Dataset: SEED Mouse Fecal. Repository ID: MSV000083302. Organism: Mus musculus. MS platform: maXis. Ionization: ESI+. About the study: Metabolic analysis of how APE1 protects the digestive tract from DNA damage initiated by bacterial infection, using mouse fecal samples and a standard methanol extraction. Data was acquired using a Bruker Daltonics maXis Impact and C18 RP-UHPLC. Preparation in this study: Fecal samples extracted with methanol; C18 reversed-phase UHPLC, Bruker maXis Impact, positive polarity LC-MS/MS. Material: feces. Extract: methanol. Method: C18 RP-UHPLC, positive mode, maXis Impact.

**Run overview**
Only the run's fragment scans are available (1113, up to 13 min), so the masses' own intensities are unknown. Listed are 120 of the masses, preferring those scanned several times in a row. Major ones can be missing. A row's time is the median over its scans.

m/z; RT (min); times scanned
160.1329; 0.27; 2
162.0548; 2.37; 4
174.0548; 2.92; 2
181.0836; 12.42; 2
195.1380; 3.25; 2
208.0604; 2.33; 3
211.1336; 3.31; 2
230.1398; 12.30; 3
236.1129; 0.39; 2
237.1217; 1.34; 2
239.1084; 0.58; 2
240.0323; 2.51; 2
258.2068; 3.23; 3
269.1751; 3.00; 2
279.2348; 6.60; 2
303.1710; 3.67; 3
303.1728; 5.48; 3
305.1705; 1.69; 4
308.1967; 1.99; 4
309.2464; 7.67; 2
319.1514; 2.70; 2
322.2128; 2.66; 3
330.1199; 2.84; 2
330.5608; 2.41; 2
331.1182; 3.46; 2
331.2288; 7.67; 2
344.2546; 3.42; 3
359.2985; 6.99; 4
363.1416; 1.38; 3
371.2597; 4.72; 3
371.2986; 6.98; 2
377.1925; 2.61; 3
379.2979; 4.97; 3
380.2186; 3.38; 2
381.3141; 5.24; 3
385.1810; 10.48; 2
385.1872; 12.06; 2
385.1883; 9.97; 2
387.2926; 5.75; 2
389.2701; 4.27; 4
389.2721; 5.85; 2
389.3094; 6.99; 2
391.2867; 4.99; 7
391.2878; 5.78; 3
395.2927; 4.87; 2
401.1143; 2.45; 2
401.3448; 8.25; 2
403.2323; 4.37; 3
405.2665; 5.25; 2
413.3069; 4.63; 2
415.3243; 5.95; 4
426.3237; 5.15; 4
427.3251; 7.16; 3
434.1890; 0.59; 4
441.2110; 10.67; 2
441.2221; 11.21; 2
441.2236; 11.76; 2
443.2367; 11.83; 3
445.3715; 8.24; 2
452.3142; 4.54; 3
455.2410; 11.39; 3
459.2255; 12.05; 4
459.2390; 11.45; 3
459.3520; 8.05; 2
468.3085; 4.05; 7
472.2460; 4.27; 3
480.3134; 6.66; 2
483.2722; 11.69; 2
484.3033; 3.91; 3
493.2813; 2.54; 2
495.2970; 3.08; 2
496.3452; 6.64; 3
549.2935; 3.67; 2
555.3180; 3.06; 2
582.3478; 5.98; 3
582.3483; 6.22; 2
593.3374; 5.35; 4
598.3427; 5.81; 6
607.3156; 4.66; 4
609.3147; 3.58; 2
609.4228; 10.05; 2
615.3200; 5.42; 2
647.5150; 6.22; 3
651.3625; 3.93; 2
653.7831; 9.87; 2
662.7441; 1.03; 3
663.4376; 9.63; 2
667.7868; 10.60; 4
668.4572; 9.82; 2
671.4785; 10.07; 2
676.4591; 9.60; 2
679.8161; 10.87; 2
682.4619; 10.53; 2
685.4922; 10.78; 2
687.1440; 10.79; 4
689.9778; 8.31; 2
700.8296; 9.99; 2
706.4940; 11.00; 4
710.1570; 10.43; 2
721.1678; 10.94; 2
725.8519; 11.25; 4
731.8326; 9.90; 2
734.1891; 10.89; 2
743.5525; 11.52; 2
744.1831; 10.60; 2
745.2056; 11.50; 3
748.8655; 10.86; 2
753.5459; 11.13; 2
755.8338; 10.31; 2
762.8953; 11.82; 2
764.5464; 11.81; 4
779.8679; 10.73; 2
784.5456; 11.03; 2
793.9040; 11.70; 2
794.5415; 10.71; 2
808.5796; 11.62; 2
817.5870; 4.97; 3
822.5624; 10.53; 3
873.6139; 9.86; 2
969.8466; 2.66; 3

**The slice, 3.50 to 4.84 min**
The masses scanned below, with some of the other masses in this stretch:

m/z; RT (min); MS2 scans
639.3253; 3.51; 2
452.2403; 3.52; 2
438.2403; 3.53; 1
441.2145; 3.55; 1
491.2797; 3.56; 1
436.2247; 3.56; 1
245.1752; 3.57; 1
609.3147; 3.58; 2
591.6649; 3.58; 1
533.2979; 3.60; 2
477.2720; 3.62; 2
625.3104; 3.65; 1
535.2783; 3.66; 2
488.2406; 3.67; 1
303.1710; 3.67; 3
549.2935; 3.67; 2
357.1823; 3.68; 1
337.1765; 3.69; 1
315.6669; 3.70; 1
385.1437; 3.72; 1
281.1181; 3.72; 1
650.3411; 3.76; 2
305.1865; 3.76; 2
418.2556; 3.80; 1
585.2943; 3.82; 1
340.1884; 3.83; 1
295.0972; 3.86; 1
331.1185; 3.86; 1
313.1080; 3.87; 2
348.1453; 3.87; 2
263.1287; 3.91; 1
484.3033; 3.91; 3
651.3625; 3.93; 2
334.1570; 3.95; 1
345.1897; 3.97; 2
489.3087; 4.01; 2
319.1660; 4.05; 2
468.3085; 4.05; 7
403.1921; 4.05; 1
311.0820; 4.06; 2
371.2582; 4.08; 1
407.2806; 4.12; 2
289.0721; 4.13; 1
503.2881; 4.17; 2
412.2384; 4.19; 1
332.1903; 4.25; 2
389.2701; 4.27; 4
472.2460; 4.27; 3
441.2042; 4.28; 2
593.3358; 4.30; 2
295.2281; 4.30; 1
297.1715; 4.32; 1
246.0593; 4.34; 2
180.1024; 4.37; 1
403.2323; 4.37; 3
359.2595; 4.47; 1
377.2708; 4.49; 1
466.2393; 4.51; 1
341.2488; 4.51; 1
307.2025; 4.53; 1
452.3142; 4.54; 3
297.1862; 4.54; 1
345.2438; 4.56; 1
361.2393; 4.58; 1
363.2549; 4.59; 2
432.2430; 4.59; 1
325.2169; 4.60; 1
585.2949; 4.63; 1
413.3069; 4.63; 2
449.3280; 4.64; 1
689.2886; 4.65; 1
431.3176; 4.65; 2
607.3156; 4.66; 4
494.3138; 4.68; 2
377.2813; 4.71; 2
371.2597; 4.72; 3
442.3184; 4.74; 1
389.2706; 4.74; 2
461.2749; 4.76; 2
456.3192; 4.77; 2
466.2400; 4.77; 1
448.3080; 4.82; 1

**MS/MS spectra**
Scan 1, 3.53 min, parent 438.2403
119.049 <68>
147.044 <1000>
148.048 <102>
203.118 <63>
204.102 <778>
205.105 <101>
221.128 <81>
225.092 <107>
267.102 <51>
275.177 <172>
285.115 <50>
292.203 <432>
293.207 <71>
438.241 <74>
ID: Formula C25H31N3O4, ion [M+H]+. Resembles Dicoumaroyl Spermidine (O=C(C=Cc1ccc(O)cc1)NCCCCNCCCNC(=O)C=Cc1ccc(O)cc1) but not peak for peak; possibly an isomer. Belongs to Benzenoids > Benzene and substituted derivatives.
Assigned peaks:
292.203 = C16H26N3O2+
275.177 = C16H23N2O2+
221.128 = C12H17N2O2+
204.102 = C12H14NO2+
203.118 = C12H15N2O+
147.044 = C9H7O2+
119.049 = C8H7O+

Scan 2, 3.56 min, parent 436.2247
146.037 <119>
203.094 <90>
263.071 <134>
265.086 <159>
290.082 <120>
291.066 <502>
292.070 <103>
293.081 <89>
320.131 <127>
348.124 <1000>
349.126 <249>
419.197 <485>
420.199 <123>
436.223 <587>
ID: Ion C25H30N3O4+, likely [M+H]+ of C25H29N3O4; structure open. Confidence 0.96.
Assigned peaks:
436.223 = C25H30N3O4+ (precursor)
419.197 = C25H27N2O4+
348.124 = C21H18NO4+
320.131 = C20H18NO3+
293.081 = C18H13O4+
291.066 = C18H11O4+
290.082 = C18H12NO3+
265.086 = C17H13O3+
263.071 = C17H11O3+
Chance of each structure for C25H29N3O4 [M+H]+:
Cadabicine, O=C1C=Cc2ccc(O)c(c2)Oc2ccc(cc2)C=CC(=O)NCCCNCCCCN1, p=0.28
O=C1C=Cc2ccc(cc2)Oc2cc(ccc2O)C=CC(=O)NCCCNCCCCN1 (in silico), p=0.08
other, p=0.64

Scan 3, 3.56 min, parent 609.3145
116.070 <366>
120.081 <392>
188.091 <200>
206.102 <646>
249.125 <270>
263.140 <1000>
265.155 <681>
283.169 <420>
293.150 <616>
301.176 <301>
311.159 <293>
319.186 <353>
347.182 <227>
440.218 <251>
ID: Ion C29H45N4O10+, likely [M+H]+ of C29H44N4O10; structure open. Confidence 0.91. Class: Carboxylic acids and derivatives.
Assigned peaks:
319.186 = C14H27N2O6+
265.155 = C14H21N2O3+
263.140 = C14H19N2O3+
206.102 = C8H16NO5+
188.091 = C8H14NO4+
120.081 = C8H10N+
116.070 = C5H10NO2+

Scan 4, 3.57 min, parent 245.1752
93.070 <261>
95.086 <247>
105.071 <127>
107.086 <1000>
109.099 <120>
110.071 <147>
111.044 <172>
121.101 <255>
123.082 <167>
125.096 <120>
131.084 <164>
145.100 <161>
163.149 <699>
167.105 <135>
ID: Ion C13H25O4+, likely [M+H]+ of C13H24O4; structure open. Confidence 0.90.
Assigned peaks:
167.105 = C10H15O2+
163.149 = C12H19+
145.100 = C11H13+
131.084 = C10H11+
125.096 = C8H13O+
123.082 = C8H11O+
121.101 = C9H13+
111.044 = C6H7O2+
107.086 = C8H11+
105.071 = C8H9+
95.086 = C7H11+
93.070 = C7H9+

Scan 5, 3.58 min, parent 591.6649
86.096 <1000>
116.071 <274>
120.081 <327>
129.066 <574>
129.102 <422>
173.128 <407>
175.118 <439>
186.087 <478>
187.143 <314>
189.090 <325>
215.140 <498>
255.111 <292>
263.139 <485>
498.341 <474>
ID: Low-mass fragments fit 116.071 C5H10NO2+, 86.096 C5H12N+.

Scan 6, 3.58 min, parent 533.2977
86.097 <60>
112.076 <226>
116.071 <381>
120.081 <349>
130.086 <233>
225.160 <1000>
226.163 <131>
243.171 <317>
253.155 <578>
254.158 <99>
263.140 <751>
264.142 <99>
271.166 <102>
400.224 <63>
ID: Ion C27H41N4O7+, likely [M+H]+ of C27H40N4O7; structure open. Confidence 0.93.
Assigned peaks:
400.224 = C22H30N3O4+
271.166 = C13H23N2O4+
263.140 = C14H19N2O3+
253.155 = C13H21N2O3+
243.171 = C12H23N2O3+
225.160 = C12H21N2O2+
130.086 = C6H12NO2+
120.081 = C8H10N+
116.071 = C5H10NO2+
112.076 = C6H10NO+
86.097 = C5H12N+

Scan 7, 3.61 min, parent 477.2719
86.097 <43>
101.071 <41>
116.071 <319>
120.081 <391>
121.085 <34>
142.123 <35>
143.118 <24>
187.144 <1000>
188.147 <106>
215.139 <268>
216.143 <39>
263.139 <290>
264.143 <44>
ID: Ion C24H37N4O6+, likely [M+H]+ of C24H36N4O6; structure open. Confidence 0.99. Class: Polypeptides.
Assigned peaks:
263.139 = C14H19N2O3+
215.139 = C10H19N2O3+
187.144 = C9H19N2O2+
120.081 = C8H10N+
116.071 = C5H10NO2+
101.071 = C4H9N2O+
86.097 = C5H12N+
Chance of each structure for C24H36N4O6 [M+H]+:
CCC(C)C(NC(=O)C(N)C(C)O)C(=O)NC(Cc1ccccc1)C(=O)N1CCCC1C(=O)O (in silico), p=0.13
CC(C)CC(NC(=O)C(N)C(C)O)C(=O)NC(Cc1ccccc1)C(=O)N1CCCC1C(=O)O (in silico), p=0.08
other, p=0.79

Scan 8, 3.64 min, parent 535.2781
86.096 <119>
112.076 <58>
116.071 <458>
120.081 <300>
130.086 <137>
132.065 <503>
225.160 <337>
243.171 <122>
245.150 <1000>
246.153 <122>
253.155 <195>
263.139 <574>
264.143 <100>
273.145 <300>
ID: Ion formula C26H39N4O8+; adduct and structure open. Confidence 0.94. Class: Polypeptides.
Assigned peaks:
273.145 = C12H21N2O5+
263.139 = C14H19N2O3+
253.155 = C13H21N2O3+
245.150 = C11H21N2O4+
243.171 = C12H23N2O3+
225.160 = C12H21N2O2+
132.065 = C5H10NO3+
130.086 = C6H12NO2+
120.081 = C8H10N+
116.071 = C5H10NO2+
112.076 = C6H10NO+
86.096 = C5H12N+

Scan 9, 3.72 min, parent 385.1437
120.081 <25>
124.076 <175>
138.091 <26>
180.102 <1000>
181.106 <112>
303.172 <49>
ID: Tentative formulas, best first: C17H25N2O6S+, score 0.10.

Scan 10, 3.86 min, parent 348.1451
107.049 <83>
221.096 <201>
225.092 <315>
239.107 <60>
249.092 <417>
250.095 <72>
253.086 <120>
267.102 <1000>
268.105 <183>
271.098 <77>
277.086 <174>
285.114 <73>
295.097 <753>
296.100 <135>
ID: Ion C18H22NO6+, likely [M+NH4]+ of C18H18O6; structure open. Confidence 0.99.
Assigned peaks:
295.097 = C18H15O4+
285.114 = C17H17O4+
277.086 = C18H13O3+
271.098 = C16H15O4+
267.102 = C17H15O3+
253.086 = C16H13O3+
249.092 = C17H13O2+
239.107 = C16H15O2+
225.092 = C15H13O2+
221.096 = C16H13O+
107.049 = C7H7O+

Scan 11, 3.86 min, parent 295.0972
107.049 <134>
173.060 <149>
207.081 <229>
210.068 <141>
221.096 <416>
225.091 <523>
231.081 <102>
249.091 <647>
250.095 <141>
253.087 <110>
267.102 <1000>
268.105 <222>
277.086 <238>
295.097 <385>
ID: Comes out with scan 10, and together they fit one molecule, C18H18O6, as [M+NH4]+ there and [M+H-2H2O]+ here. That would make the ion C18H15O4+.
Assigned peaks:
295.097 = C18H15O4+ (precursor)
277.086 = C18H13O3+
267.102 = C17H15O3+
253.087 = C16H13O3+
249.091 = C17H13O2+
231.081 = C17H11O+
225.091 = C15H13O2+
221.096 = C16H13O+
207.081 = C15H11O+
173.060 = C11H9O2+
107.049 = C7H7O+

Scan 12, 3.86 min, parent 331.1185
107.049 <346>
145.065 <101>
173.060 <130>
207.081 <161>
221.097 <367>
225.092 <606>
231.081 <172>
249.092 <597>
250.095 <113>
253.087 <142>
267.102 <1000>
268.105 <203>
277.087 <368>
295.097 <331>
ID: Comes out with scan 10, and the two masses fit one molecule, C18H18O6, as [M+NH4]+ there and [M+H]+ here. The ion is then C18H19O6+.
Assigned peaks:
295.097 = C18H15O4+
277.087 = C18H13O3+
267.102 = C17H15O3+
253.087 = C16H13O3+
249.092 = C17H13O2+
231.081 = C17H11O+
225.092 = C15H13O2+
221.097 = C16H13O+
207.081 = C15H11O+
173.060 = C11H9O2+
145.065 = C10H9O+
107.049 = C7H7O+

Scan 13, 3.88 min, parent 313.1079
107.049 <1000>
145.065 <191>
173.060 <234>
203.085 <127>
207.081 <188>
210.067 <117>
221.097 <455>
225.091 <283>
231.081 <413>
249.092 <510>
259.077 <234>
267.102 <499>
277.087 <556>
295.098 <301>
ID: Elutes with scan 10, and the two masses fit one molecule, C18H18O6, as [M+NH4]+ there and [M+H-H2O]+ here. That would make the ion C18H17O5+.
Assigned peaks:
295.098 = C18H15O4+
277.087 = C18H13O3+
267.102 = C17H15O3+
259.077 = C18H11O2+
249.092 = C17H13O2+
231.081 = C17H11O+
225.091 = C15H13O2+
221.097 = C16H13O+
207.081 = C15H11O+
203.085 = C16H11+
173.060 = C11H9O2+
145.065 = C10H9O+
107.049 = C7H7O+

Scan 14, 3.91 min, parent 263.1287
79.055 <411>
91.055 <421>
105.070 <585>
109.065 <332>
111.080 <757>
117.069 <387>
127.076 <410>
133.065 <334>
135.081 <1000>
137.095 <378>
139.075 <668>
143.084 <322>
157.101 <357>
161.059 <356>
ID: Ion formula C15H19O4+; adduct and structure open. Confidence 0.96.
Assigned peaks:
161.059 = C10H9O2+
157.101 = C12H13+
143.084 = C11H11+
139.075 = C8H11O2+
137.095 = C9H13O+
135.081 = C9H11O+
133.065 = C9H9O+
127.076 = C7H11O2+
117.069 = C9H9+
111.080 = C7H11O+
109.065 = C7H9O+
105.070 = C8H9+
91.055 = C7H7+
79.055 = C6H7+

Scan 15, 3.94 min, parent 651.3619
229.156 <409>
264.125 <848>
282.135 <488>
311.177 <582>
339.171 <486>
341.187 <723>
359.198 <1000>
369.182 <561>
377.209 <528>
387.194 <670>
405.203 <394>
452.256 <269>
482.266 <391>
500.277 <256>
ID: Ion C32H51N4O10+, likely [M+H]+ of C32H50N4O10; structure open. Confidence 0.94. Class: Carboxylic acids and derivatives.
Assigned peaks:
500.277 = C27H38N3O6+
387.194 = C21H27N2O5+
377.209 = C20H29N2O5+
359.198 = C20H27N2O4+
311.177 = C19H23N2O2+
282.135 = C14H20NO5+
264.125 = C14H18NO4+
229.156 = C11H21N2O3+
Chance of each structure for C32H50N4O10 [M+H]+:
CC(C)CC(NC(=O)C(Cc1ccccc1)NCC(=O)C(O)C(O)C(O)CO)C(=O)NC(CC(C)C)C(=O)N1CCCC1C(=O)O (in silico), p=0.18
other, p=0.82

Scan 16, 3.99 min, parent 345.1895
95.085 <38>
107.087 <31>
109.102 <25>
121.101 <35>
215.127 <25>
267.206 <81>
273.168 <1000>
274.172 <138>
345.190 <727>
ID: Ion C15H30NaO7+, likely [M+Na]+ of C15H30O7; structure open. Confidence 0.93.
Chance of each structure for C15H30O7 [M+Na]+:
CC(O)COC(C)COC(C)COC(C)COCCC(=O)O, p=0.22
CC(O)COC(C)COC(C)COC(C)COC(C)C(=O)O (in silico), p=0.12
CCCCOCCOCCOCCOCCOCCC(=O)O, p=0.07
other, p=0.59

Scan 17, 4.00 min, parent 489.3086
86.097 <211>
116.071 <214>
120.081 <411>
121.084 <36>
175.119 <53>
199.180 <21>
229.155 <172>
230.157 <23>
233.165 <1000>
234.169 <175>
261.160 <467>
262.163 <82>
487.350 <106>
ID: Ion C26H41N4O5+, likely [M+H]+ of C26H40N4O5; structure open. Confidence 1.00. Class: Polypeptides.
Assigned peaks:
261.160 = C15H21N2O2+
233.165 = C14H21N2O+
229.155 = C11H21N2O3+
175.119 = C6H15N4O2+
120.081 = C8H10N+
116.071 = C5H10NO2+
86.097 = C5H12N+

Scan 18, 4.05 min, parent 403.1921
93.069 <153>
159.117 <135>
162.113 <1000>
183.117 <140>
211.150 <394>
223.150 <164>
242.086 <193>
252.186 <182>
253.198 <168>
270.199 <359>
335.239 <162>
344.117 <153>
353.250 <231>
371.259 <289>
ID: Best ion formula, uncertain: C17H32NaO9+. This scan alone may not settle the call. Much of the strong signal is not assigned to this ion.

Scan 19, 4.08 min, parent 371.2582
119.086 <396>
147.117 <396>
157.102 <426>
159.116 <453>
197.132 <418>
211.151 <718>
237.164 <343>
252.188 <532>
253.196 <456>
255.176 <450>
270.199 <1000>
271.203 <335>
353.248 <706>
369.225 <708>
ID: Ion formula C24H35O3+; adduct and structure open. Confidence 1.00. Class: Steroids and steroid derivatives.
Assigned peaks:
353.248 = C24H33O2+
255.176 = C18H23O+
253.196 = C19H25+
237.164 = C18H21+
211.151 = C16H19+
197.132 = C15H17+
159.116 = C12H15+
157.102 = C12H13+
147.117 = C11H15+
119.086 = C9H11+

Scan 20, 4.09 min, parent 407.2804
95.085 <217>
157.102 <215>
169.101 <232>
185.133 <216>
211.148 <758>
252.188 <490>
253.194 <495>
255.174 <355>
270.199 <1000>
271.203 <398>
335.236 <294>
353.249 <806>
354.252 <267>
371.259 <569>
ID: Ion formula C24H39O5+; adduct and structure open. Confidence 1.00. Class: Steroids and steroid derivatives.
Assigned peaks:
371.259 = C24H35O3+
353.249 = C24H33O2+
335.236 = C24H31O+
211.148 = C16H19+
185.133 = C14H17+
169.101 = C13H13+
157.102 = C12H13+
95.085 = C7H11+

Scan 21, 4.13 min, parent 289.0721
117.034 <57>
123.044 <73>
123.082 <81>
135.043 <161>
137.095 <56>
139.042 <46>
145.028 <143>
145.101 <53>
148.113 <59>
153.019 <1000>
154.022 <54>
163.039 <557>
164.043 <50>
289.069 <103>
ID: Level 3: C15H12O6 | [M+H]+ | Eriodictyol or isomer | O=C1CC(c2ccc(O)c(O)c2)Oc2cc(O)cc(O)c21 The isomer 3-(3,4-Dihydroxyphenyl)-1-(2,4,6-trihydroxyphenyl)prop-2-en-1-one (O=C(C=Cc1ccc(O)c(O)c1)c1c(O)cc(O)cc1O) fits about as well. (Flavonoids).
Assigned peaks:
289.069 = C15H13O6+ (precursor)
163.039 = C9H7O3+
153.019 = C7H5O4+
145.028 = C9H5O2+
135.043 = C8H7O2+
117.034 = C8H5O+

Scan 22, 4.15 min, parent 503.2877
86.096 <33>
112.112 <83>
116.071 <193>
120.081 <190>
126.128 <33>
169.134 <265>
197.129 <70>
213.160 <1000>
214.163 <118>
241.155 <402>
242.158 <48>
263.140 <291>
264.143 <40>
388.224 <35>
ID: Ion C26H39N4O6+, likely [M+H]+ of C26H38N4O6; structure open. Confidence 0.95.
Assigned peaks:
263.140 = C14H19N2O3+
241.155 = C12H21N2O3+
213.160 = C11H21N2O2+
197.129 = C10H17N2O2+
169.134 = C9H17N2O+
120.081 = C8H10N+
116.071 = C5H10NO2+
112.112 = C7H14N+

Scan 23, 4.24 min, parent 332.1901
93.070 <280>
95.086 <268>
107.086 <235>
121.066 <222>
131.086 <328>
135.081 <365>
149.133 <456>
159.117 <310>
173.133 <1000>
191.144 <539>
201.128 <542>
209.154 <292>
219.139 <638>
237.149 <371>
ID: Ion formula C16H30NO4S+; adduct and structure open. Confidence 0.90.
Assigned peaks:
237.149 = C14H21O3+
219.139 = C14H19O2+
209.154 = C13H21O2+
201.128 = C14H17O+
191.144 = C13H19O+
173.133 = C13H17+
159.117 = C12H15+
149.133 = C11H17+
135.081 = C9H11O+
131.086 = C10H11+
121.066 = C8H9O+
107.086 = C8H11+
95.086 = C7H11+
93.070 = C7H9+

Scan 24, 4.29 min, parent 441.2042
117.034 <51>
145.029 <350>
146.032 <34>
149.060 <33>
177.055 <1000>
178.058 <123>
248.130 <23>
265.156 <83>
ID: [M+H]+, C24H28N2O6, c1(OC)cc(C=CC(=O)NCCCCNC(=O)C=Cc2ccc(O)c(OC)c2)ccc1O, Diferuloyl putrescine [level 2]. Compound class: Phenols.
Assigned peaks:
265.156 = C14H21N2O3+ (piece *NCCCCNC(=O)C=Cc1ccc(O)c(OC)c1)
248.130 = C14H18NO3+ (piece *CCCCNC(=O)C=Cc1ccc(O)c(OC)c1)
177.055 = C10H9O3+ feruloyl acylium
149.060 = C9H9O2+ (piece *C=Cc1ccc(O)c(OC)c1)
145.029 = C9H5O2+
117.034 = C8H5O+

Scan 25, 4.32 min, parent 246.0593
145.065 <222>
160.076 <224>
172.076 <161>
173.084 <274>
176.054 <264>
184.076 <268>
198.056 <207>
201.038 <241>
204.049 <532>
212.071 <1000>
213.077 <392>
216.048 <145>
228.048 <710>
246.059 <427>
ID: Ion C13H12NO2S+, likely [M+H]+ of C13H11NO2S; structure open. Confidence 0.98.
Assigned peaks:
246.059 = C13H12NO2S+ (precursor)
228.048 = C13H10NOS+
216.048 = C12H10NOS+
212.071 = C13H10NO2+
204.049 = C11H10NOS+
201.038 = C12H9OS+
198.056 = C12H8NO2+
184.076 = C12H10NO+
176.054 = C10H10NS+
172.076 = C11H10NO+
160.076 = C10H10NO+
145.065 = C10H9O+

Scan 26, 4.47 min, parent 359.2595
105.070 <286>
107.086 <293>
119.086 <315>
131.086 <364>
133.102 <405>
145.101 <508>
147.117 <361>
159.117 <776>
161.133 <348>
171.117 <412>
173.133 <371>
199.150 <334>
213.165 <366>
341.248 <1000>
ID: Ion formula C23H35O3+; adduct and structure open. Confidence 1.00. Class: Steroids and steroid derivatives.
Assigned peaks:
341.248 = C23H33O2+
213.165 = C16H21+
199.150 = C15H19+
173.133 = C13H17+
171.117 = C13H15+
161.133 = C12H17+
159.117 = C12H15+
147.117 = C11H15+
145.101 = C11H13+
133.102 = C10H13+
131.086 = C10H11+
119.086 = C9H11+
107.086 = C8H11+
105.070 = C8H9+

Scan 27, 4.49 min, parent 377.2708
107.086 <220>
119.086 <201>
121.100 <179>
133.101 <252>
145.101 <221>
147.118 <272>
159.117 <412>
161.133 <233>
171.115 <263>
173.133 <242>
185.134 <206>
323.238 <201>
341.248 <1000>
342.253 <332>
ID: Ion formula C23H37O4+; adduct and structure open. Confidence 1.00. Class: Steroids and steroid derivatives.
Assigned peaks:
341.248 = C23H33O2+
323.238 = C23H31O+
185.134 = C14H17+
173.133 = C13H17+
161.133 = C12H17+
159.117 = C12H15+
147.118 = C11H15+
145.101 = C11H13+
133.101 = C10H13+
121.100 = C9H13+
119.086 = C9H11+
107.086 = C8H11+

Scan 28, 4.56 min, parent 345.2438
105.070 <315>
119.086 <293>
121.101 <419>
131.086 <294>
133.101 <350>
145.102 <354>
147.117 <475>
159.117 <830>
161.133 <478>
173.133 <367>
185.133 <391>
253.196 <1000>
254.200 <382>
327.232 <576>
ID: Ion formula C22H33O3+; adduct and structure open. Confidence 1.00.
Assigned peaks:
327.232 = C22H31O2+
253.196 = C19H25+
185.133 = C14H17+
173.133 = C13H17+
161.133 = C12H17+
159.117 = C12H15+
147.117 = C11H15+
145.102 = C11H13+
133.101 = C10H13+
131.086 = C10H11+
121.101 = C9H13+
119.086 = C9H11+
105.070 = C8H9+

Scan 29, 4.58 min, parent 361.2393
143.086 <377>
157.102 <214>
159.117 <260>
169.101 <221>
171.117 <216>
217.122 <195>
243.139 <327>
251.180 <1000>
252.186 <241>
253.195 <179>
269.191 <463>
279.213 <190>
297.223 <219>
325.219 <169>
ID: Ion formula C22H33O4+; adduct and structure open. Confidence 1.00.
Assigned peaks:
325.219 = C22H29O2+
297.223 = C21H29O+
279.213 = C21H27+
269.191 = C19H25O+
253.195 = C19H25+
251.180 = C19H23+
243.139 = C16H19O2+
217.122 = C14H17O2+
171.117 = C13H15+
169.101 = C13H13+
159.117 = C12H15+
157.102 = C12H13+
143.086 = C11H11+

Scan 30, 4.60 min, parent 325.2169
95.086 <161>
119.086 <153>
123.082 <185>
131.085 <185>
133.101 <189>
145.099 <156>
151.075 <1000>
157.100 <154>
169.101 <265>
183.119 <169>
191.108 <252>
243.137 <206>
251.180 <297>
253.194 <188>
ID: Best ion formula, uncertain: C22H29O2+. Confidence 0.84.
Assigned peaks:
253.194 = C19H25+
251.180 = C19H23+
243.137 = C16H19O2+
191.108 = C12H15O2+
183.119 = C14H15+
169.101 = C13H13+
157.100 = C12H13+
151.075 = C9H11O2+
133.101 = C10H13+
131.085 = C10H11+
123.082 = C8H11O+
119.086 = C9H11+
95.086 = C7H11+

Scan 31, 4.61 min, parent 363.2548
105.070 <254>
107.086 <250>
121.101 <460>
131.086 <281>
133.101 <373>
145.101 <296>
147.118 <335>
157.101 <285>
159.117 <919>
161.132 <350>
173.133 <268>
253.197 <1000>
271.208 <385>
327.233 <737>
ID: Ion C22H35O4+, likely [M+H]+ of C22H34O4; structure open. Confidence 0.83. Class: Steroids and steroid derivatives.
Assigned peaks:
327.233 = C22H31O2+
271.208 = C19H27O+
253.197 = C19H25+
173.133 = C13H17+
161.132 = C12H17+
159.117 = C12H15+
157.101 = C12H13+
147.118 = C11H15+
145.101 = C11H13+
133.101 = C10H13+
131.086 = C10H11+
121.101 = C9H13+
107.086 = C8H11+
105.070 = C8H9+
Chance of each structure:
Dinorhyocholic acid, CC(C(=O)O)C1CCC2C3C(O)C(O)C4CC(O)CCC4(C)C3CCC12C as [M+H-H2O]+, p=0.12
CC1C(=O)OC2CC3C4CCC5CC(O)C(O)CC5(C)C4CCC3(C)C21 as [M+H]+, p=0.09
CC(C(=O)O)C1CCC2C3CCC4CC(O)CCC4(C)C3C(=O)CC12C as [M+H]+, p=0.08
Dinoravicholic acid, CC(C(=O)O)C1C(O)CC2C3C(O)CC4CC(O)CCC4(C)C3CCC21C as [M+H-H2O]+, p=0.07
other, p=0.64

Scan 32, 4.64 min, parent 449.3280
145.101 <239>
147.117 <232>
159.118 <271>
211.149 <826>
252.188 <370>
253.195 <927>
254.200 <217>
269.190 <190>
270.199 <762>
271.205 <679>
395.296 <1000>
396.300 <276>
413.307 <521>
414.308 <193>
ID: Ion formula C27H45O5+; adduct and structure open. Confidence 1.00. Class: Steroids and steroid derivatives.
Assigned peaks:
413.307 = C27H41O3+
395.296 = C27H39O2+
271.205 = C19H27O+
211.149 = C16H19+
159.118 = C12H15+
147.117 = C11H15+
145.101 = C11H13+
Chance of each structure:
CC(CCCC(C)C1C(O)CC2C3C(O)CC4CC(O)CCC4(C)C3CC(O)C21C)C(=O)O as [M+H-H2O]+, p=0.15
7beta,12alpha-Dihydroxy-3-oxo-5beta-cholestan-26-oic acid, CC(CCCC(C)C1CCC2C3C(O)CC4CC(=O)CCC4(C)C3CC(O)C12C)C(=O)O as [M+H]+, p=0.07
other, p=0.78

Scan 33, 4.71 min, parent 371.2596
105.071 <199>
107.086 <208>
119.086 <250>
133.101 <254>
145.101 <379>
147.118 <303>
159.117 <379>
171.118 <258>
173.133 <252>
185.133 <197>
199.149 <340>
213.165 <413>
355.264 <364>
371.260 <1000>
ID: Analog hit: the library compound | CC(CC(O)C(=O)O)C1CCC2C3C(O)CC4CC(O)CCC4(C)C3CCC12C | [M+H-2H2O]+ | delta -2.0157 | -H2. That gives C24H35O3+. The scaffold is a hypothesis.
Assigned peaks:
371.260 = C24H35O3+ (precursor)
213.165 = C16H21+
199.149 = C15H19+
185.133 = C14H17+
173.133 = C13H17+
171.118 = C13H15+
159.117 = C12H15+
147.118 = C11H15+
145.101 = C11H13+
133.101 = C10H13+
119.086 = C9H11+
107.086 = C8H11+
105.071 = C8H9+

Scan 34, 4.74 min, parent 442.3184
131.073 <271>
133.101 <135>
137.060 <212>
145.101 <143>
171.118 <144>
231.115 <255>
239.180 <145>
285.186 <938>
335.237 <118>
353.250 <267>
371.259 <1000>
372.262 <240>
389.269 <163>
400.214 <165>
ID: Best ion formula, uncertain: C24H44NO6+. Confidence 0.66.
Assigned peaks:
389.269 = C24H37O4+
371.259 = C24H35O3+
353.250 = C24H33O2+
239.180 = C18H23+
171.118 = C13H15+
145.101 = C11H13+
137.060 = C8H9O2+
133.101 = C10H13+

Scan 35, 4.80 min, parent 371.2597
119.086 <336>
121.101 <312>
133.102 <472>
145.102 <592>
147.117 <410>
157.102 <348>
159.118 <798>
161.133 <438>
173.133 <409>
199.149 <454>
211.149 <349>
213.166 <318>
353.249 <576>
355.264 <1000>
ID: Ion formula C24H35O3+; adduct and structure open. Confidence 1.00. Class: Steroids and steroid derivatives.
Assigned peaks:
353.249 = C24H33O2+
213.166 = C16H21+
211.149 = C16H19+
199.149 = C15H19+
173.133 = C13H17+
161.133 = C12H17+
159.118 = C12H15+
157.102 = C12H13+
147.117 = C11H15+
145.102 = C11H13+
133.102 = C10H13+
121.101 = C9H13+
119.086 = C9H11+

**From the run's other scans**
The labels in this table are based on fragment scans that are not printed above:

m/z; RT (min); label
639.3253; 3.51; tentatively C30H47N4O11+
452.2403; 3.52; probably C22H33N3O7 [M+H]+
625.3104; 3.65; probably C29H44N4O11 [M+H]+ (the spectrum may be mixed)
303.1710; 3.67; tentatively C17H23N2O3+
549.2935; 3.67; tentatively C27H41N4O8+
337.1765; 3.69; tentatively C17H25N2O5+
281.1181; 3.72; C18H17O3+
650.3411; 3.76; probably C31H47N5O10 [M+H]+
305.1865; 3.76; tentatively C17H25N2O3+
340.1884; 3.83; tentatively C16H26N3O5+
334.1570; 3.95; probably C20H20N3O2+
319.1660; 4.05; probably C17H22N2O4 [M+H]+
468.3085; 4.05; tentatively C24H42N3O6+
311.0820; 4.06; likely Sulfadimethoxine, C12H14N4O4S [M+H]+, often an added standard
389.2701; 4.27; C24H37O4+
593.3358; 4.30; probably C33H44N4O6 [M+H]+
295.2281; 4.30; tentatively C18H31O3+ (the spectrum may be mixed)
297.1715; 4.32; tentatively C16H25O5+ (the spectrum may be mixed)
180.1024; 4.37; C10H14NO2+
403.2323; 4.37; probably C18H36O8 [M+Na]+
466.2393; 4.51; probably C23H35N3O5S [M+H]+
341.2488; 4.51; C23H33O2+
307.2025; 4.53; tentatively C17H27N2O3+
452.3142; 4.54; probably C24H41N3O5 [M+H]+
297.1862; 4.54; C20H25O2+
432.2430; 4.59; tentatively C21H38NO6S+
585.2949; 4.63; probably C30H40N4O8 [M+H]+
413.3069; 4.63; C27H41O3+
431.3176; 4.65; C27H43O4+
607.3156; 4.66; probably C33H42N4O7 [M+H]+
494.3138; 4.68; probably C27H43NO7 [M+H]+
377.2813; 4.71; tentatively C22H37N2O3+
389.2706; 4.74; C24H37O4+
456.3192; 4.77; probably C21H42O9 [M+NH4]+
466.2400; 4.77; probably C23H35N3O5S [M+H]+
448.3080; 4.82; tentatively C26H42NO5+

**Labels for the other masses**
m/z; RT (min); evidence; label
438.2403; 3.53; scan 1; tentatively Dicoumaroyl Spermidine or an isomer, C25H31N3O4 [M+H]+
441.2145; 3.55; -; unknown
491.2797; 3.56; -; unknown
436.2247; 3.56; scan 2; probably C25H29N3O4 [M+H]+
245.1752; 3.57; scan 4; probably C13H24O4 [M+H]+
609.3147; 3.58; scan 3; probably C29H44N4O10 [M+H]+
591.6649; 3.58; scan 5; unknown
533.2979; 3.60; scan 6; probably C27H40N4O7 [M+H]+
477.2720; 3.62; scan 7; probably C24H36N4O6 [M+H]+
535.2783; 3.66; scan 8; C26H39N4O8+
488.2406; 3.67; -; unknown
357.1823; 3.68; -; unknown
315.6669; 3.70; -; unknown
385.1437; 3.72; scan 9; unknown
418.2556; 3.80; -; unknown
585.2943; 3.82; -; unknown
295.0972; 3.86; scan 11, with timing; probably [M+H-2H2O]+ of the molecule that gives 331.1185 (C18H18O6)
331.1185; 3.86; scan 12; probably C18H18O6 [M+H]+
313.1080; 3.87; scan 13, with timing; probably [M+H-H2O]+ of the molecule that gives 331.1185 (C18H18O6)
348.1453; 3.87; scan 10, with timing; probably [M+NH4]+ of the molecule that gives 331.1185 (C18H18O6)
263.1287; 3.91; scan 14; C15H19O4+
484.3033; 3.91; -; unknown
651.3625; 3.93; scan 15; probably C32H50N4O10 [M+H]+
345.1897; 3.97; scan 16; probably C15H30O7 [M+Na]+
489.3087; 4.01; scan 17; probably C26H40N4O5 [M+H]+
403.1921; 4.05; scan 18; tentatively C17H32NaO9+ (the spectrum may be mixed)
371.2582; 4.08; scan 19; C24H35O3+
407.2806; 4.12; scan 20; C24H39O5+
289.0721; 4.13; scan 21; tentatively Eriodictyol or an isomer, C15H12O6 [M+H]+
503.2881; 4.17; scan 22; probably C26H38N4O6 [M+H]+
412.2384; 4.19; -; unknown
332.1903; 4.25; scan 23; C16H30NO4S+
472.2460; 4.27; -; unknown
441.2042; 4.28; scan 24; putatively Diferuloyl putrescine, C24H28N2O6 [M+H]+
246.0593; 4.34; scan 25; probably C13H11NO2S [M+H]+
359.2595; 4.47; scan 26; C23H35O3+
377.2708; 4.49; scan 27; C23H37O4+
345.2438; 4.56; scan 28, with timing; probably [M+H-H2O]+ of the molecule that gives 363.2549 (C22H34O4)
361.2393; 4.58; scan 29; C22H33O4+
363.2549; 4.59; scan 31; probably C22H34O4 [M+H]+
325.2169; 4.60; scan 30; tentatively C22H29O2+
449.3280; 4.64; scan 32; C27H45O5+
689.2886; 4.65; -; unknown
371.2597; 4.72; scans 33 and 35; C24H35O3+
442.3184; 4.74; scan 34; tentatively C24H44NO6+
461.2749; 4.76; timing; probably [M+Na]+ of the molecule that gives 456.3192 (C21H42O9)

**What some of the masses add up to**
- At 3.86 min, 4 masses probably come from one molecule, C18H18O6: 331.1185 [M+H]+, 348.1453 [M+NH4]+, 313.1080 [M+H-H2O]+ and 295.0972 [M+H-2H2O]+.
- At 4.59 min, 2 masses probably come from one molecule, C22H34O4: 363.2549 [M+H]+ and 345.2438 [M+H-H2O]+.
- At 4.77 min, 2 masses probably come from one molecule, C21H42O9: 456.3192 [M+NH4]+ and 461.2749 [M+Na]+.